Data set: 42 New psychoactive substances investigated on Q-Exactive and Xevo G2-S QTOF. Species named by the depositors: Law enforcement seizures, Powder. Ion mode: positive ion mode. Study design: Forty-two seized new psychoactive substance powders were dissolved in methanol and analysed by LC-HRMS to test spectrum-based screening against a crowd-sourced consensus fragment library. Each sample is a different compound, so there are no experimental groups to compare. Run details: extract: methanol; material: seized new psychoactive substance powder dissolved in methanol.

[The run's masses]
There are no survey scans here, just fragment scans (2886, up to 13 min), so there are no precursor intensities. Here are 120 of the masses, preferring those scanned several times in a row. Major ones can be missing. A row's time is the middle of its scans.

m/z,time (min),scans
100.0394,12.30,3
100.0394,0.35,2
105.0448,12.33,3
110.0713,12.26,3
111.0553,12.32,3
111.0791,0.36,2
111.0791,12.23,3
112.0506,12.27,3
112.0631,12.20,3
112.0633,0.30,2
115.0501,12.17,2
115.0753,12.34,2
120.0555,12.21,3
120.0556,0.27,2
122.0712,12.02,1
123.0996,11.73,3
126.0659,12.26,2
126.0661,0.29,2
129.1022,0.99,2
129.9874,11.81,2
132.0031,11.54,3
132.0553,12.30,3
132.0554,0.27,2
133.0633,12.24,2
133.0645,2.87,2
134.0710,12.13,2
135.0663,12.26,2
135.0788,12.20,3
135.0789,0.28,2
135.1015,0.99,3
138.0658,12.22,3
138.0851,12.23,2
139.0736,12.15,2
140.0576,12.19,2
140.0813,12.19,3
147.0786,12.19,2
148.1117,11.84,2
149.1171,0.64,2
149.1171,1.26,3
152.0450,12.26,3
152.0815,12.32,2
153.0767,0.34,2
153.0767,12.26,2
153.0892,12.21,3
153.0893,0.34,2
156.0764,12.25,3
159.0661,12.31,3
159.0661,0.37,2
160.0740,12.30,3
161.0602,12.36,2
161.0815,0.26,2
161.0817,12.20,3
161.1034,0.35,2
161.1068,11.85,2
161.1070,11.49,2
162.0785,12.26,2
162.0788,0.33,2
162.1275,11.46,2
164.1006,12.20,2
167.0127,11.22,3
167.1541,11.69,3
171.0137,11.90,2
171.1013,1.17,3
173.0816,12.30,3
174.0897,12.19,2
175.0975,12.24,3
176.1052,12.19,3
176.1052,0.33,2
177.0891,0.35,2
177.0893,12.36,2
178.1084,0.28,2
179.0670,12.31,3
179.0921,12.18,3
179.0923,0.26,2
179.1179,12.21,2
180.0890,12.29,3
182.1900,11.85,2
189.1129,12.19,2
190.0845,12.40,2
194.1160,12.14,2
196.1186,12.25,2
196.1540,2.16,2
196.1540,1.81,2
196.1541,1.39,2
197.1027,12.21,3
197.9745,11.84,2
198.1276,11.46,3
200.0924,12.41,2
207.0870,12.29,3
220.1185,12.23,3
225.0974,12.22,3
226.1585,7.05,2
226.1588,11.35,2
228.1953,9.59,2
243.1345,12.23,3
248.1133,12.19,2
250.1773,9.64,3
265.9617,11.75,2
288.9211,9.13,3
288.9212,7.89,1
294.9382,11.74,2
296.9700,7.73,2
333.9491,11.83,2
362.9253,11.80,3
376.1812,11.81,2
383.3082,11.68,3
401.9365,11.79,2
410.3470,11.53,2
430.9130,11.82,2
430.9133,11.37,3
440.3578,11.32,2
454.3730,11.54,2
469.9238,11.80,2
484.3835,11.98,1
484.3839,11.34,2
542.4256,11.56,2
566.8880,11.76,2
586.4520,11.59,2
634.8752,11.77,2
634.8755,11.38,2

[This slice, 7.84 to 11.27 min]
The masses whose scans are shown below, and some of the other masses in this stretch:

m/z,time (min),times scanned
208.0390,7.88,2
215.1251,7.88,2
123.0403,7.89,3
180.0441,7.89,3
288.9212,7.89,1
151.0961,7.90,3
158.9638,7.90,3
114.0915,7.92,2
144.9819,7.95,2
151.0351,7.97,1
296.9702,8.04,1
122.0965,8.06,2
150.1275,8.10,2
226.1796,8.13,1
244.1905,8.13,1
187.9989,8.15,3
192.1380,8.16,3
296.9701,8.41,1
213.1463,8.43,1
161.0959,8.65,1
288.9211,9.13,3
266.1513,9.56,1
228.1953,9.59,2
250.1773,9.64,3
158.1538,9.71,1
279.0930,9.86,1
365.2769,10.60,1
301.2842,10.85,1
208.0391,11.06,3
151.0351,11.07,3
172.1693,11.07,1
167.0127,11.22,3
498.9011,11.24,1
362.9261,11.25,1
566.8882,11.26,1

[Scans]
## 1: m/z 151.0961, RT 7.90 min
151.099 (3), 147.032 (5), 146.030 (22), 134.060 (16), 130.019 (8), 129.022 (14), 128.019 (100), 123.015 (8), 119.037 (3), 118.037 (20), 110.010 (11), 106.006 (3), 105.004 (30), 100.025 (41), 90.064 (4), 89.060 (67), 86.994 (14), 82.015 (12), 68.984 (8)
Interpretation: Composition C6H15O4+; not identified further. Some main peaks are unassigned, so the spectrum may be mixed.

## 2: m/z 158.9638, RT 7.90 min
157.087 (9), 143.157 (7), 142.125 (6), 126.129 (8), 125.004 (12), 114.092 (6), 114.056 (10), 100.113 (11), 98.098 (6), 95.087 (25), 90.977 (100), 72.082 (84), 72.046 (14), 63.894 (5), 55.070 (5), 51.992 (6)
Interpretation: No confident formula. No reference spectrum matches.

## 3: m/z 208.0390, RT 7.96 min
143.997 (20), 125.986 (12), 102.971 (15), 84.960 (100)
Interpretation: Reads as calcium adduct ion (CaC7H10N3O2+). (p = 0.80)

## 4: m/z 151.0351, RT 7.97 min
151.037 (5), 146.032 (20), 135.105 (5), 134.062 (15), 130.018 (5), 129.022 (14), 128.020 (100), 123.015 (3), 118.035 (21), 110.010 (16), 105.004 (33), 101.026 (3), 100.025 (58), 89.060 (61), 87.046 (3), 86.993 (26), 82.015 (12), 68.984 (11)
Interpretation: Reads as magnesium adduct ion (MgC5H7N2O2+). (p = 0.79)

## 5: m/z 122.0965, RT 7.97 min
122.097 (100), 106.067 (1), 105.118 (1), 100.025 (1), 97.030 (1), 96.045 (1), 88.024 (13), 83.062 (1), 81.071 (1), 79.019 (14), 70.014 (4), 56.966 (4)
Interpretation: Ion formula probably C8H12N+. This scan alone may not settle the call.

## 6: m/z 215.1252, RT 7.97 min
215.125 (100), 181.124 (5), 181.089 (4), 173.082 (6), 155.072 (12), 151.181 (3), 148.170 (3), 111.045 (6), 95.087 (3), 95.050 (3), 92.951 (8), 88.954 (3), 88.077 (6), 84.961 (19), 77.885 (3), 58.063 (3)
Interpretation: No confident formula. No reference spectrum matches.

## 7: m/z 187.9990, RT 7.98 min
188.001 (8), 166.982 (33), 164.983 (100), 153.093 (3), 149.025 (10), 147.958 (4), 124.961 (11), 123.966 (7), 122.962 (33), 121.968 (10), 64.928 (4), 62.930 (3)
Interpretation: Likely inorganic or metal-containing ion. (p = 0.80)

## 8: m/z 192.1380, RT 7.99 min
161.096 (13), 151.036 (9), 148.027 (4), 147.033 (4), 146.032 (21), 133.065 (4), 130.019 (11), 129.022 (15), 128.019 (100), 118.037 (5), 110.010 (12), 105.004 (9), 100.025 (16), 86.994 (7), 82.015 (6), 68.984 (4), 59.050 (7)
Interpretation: Ion formula probably C12H18NO+. This scan alone may not settle the call. Some main peaks are unassigned, so the spectrum may be mixed.

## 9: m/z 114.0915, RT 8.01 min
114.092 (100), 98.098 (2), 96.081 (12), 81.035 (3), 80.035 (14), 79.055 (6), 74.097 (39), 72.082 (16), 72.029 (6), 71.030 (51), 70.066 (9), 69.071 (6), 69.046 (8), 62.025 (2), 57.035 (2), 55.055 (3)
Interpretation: C6H12NO+; most likely C6H11NO as [M+H]+. No structure assigned. (p = 0.98).
Fragment ions:
- 114.092 C6H12NO+ (precursor)
- 96.081 C6H10N+ (H2O lost)
- 79.055 C6H7+ (H2O + NH3 lost)
- 72.082 C4H10N+ (C2H2O lost)
- 70.066 C4H8N+ (C2H4O lost)
- 69.071 C5H9+ (CH3NO lost)
- 55.055 C4H7+ (C2H5NO lost)
Candidates for C6H11NO [M+H]+, with the chance of each:
- Caprolactam, OC1=NCCCCC1 (39%)
- azepan-4-one, O=C1CCCNCC1 (3%)
- 2-Acetylpyrrolidine, CC(=O)C1CCCN1 (3%)
- not listed (55%)

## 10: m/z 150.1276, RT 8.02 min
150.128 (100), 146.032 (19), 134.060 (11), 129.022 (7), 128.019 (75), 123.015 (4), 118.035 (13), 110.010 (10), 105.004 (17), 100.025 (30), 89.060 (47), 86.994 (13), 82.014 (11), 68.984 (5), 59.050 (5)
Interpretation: No confident formula. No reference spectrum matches.

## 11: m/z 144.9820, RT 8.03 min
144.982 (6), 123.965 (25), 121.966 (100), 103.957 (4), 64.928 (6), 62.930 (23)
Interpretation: Likely inorganic or metal-containing ion. (p = 0.80)

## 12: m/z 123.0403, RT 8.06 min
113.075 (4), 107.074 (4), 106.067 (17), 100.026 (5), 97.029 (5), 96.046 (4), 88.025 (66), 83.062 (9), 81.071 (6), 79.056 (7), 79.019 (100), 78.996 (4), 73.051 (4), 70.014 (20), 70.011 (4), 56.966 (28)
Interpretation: No confident formula. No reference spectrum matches.

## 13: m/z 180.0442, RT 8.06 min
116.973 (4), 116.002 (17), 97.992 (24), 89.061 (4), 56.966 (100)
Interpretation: Reads as calcium adduct ion (CaC6H10N3O+). (p = 0.62)

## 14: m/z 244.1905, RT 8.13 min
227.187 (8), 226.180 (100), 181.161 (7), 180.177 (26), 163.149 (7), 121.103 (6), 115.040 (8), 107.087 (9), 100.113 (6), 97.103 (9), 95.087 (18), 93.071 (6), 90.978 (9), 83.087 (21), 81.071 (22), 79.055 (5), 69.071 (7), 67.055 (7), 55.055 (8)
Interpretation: C13H26NO3+; most likely C13H25NO3 as [M+H]+. No structure assigned. (p = 0.95). Class: Fatty Acyls.
Fragment ions:
- 226.180 C13H24NO2+ (H2O lost)
- 163.149 C12H19+
- 121.103 C9H13+
- 115.040 C5H7O3+
- 107.087 C8H11+
- 100.113 C6H14N+
- 97.103 C7H13+
- 95.087 C7H11+
- 93.071 C7H9+
- 83.087 C6H11+
- 81.071 C6H9+
- 79.055 C6H7+
- 69.071 C5H9+
- 67.055 C5H7+
- 55.055 C4H7+
Candidates for C13H25NO3 [M+H]+, with the chance of each:
- 13-amino-13-oxotridecanoic acid, NC(=O)CCCCCCCCCCCC(=O)O (in silico) (21%)
- not listed (79%)

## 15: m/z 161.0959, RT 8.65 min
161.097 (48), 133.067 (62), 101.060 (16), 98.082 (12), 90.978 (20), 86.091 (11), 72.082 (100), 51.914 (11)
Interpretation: Ion formula probably C11H13O+. May be an in-source fragment.

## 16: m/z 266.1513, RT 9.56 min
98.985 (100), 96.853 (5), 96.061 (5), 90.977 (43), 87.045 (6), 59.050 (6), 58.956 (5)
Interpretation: Composition C13H25KNO2+; not identified further. This ion alone may not settle the call. (p = 0.93).
Fragment ions:
- 98.985 C2H4KO2+
- 87.045 C4H7O2+
- 59.050 C3H7O+

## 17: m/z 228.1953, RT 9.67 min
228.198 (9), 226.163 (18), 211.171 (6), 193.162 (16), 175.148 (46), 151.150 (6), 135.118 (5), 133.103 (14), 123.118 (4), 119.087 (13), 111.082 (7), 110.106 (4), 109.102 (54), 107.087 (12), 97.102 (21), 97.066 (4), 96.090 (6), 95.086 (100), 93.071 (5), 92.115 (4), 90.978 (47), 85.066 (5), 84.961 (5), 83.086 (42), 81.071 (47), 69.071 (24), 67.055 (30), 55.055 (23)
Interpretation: Composition C13H26NO2+; not identified further. (p = 1.00).
Fragment ions:
- 228.198 C13H26NO2+ (precursor)
- 211.171 C13H23O2+ (NH3 lost)
- 175.148 C13H19+ (2 H2O + NH3 lost)
- 151.150 C11H19+ (C2H7NO2 lost)
- 135.118 C10H15+
- 133.103 C10H13+
- 123.118 C9H15+
- 119.087 C9H11+
- 111.082 C7H11O+
- 109.102 C8H13+
- 107.087 C8H11+
- 97.102 C7H13+
- 95.086 C7H11+
- 93.071 C7H9+
- 85.066 C5H9O+
- 83.086 C6H11+
- 81.071 C6H9+
- 69.071 C5H9+
- 67.055 C5H7+
- 55.055 C4H7+

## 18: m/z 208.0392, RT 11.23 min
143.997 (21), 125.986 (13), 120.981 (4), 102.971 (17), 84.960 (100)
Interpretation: Reads as calcium adduct ion (CaC7H10N3O2+). (p = 0.80)

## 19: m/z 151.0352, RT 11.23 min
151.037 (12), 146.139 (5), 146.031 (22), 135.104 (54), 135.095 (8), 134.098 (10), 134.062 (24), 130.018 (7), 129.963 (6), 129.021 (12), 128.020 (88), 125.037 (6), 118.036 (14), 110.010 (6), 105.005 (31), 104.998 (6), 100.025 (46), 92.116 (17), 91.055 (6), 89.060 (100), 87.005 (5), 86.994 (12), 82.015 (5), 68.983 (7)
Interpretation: Reads as magnesium adduct ion (MgC5H7N2O2+). This scan alone may not settle the call. (p = 0.77)

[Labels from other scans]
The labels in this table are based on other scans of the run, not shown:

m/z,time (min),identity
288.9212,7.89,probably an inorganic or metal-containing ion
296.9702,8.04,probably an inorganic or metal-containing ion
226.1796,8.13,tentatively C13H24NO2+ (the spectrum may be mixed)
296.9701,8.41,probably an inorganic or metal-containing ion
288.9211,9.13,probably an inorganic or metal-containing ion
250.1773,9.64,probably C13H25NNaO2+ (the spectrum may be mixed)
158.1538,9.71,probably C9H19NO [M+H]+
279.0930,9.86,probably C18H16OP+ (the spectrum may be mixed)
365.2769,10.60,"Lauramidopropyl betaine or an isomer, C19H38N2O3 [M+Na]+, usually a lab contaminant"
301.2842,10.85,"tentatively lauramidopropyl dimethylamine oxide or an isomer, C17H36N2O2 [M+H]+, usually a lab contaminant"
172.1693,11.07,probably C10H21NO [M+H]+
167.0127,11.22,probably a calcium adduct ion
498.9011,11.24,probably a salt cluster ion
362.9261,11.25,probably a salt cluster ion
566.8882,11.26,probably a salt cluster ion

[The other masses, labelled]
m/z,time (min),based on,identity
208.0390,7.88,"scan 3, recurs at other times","probably a calcium adduct ion (perhaps background, or a peak's tail)"
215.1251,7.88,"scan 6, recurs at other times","unknown (perhaps background, or a peak's tail)"
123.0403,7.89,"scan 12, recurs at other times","unknown (perhaps background, or a peak's tail)"
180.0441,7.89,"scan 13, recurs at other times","probably a calcium adduct ion (perhaps background, or a peak's tail)"
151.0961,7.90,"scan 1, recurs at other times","probably C6H15O4+ (the spectrum may be mixed) (perhaps background, or a peak's tail)"
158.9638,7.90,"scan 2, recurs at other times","unknown (perhaps background, or a peak's tail)"
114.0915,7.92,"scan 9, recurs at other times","probably C6H11NO [M+H]+ (perhaps background, or a peak's tail)"
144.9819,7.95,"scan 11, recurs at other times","probably an inorganic or metal-containing ion (perhaps background, or a peak's tail)"
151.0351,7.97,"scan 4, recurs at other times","probably a magnesium adduct ion (perhaps background, or a peak's tail)"
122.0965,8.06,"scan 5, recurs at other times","tentatively C8H12N+ (perhaps background, or a peak's tail)"
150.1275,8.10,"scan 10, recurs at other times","unknown (perhaps background, or a peak's tail)"
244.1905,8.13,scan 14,probably C13H25NO3 [M+H]+
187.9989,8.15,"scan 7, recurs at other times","probably an inorganic or metal-containing ion (perhaps background, or a peak's tail)"
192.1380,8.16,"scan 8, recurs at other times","tentatively C12H18NO+ (the spectrum may be mixed) (perhaps background, or a peak's tail)"
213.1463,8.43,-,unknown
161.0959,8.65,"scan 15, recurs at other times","tentatively C11H13O+ (perhaps background, or a peak's tail)"
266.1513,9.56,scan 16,probably C13H25KNO2+
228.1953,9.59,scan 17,C13H26NO2+
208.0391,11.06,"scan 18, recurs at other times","probably a calcium adduct ion (perhaps background, or a peak's tail)"
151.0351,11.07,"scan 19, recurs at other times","probably a magnesium adduct ion (perhaps background, or a peak's tail)"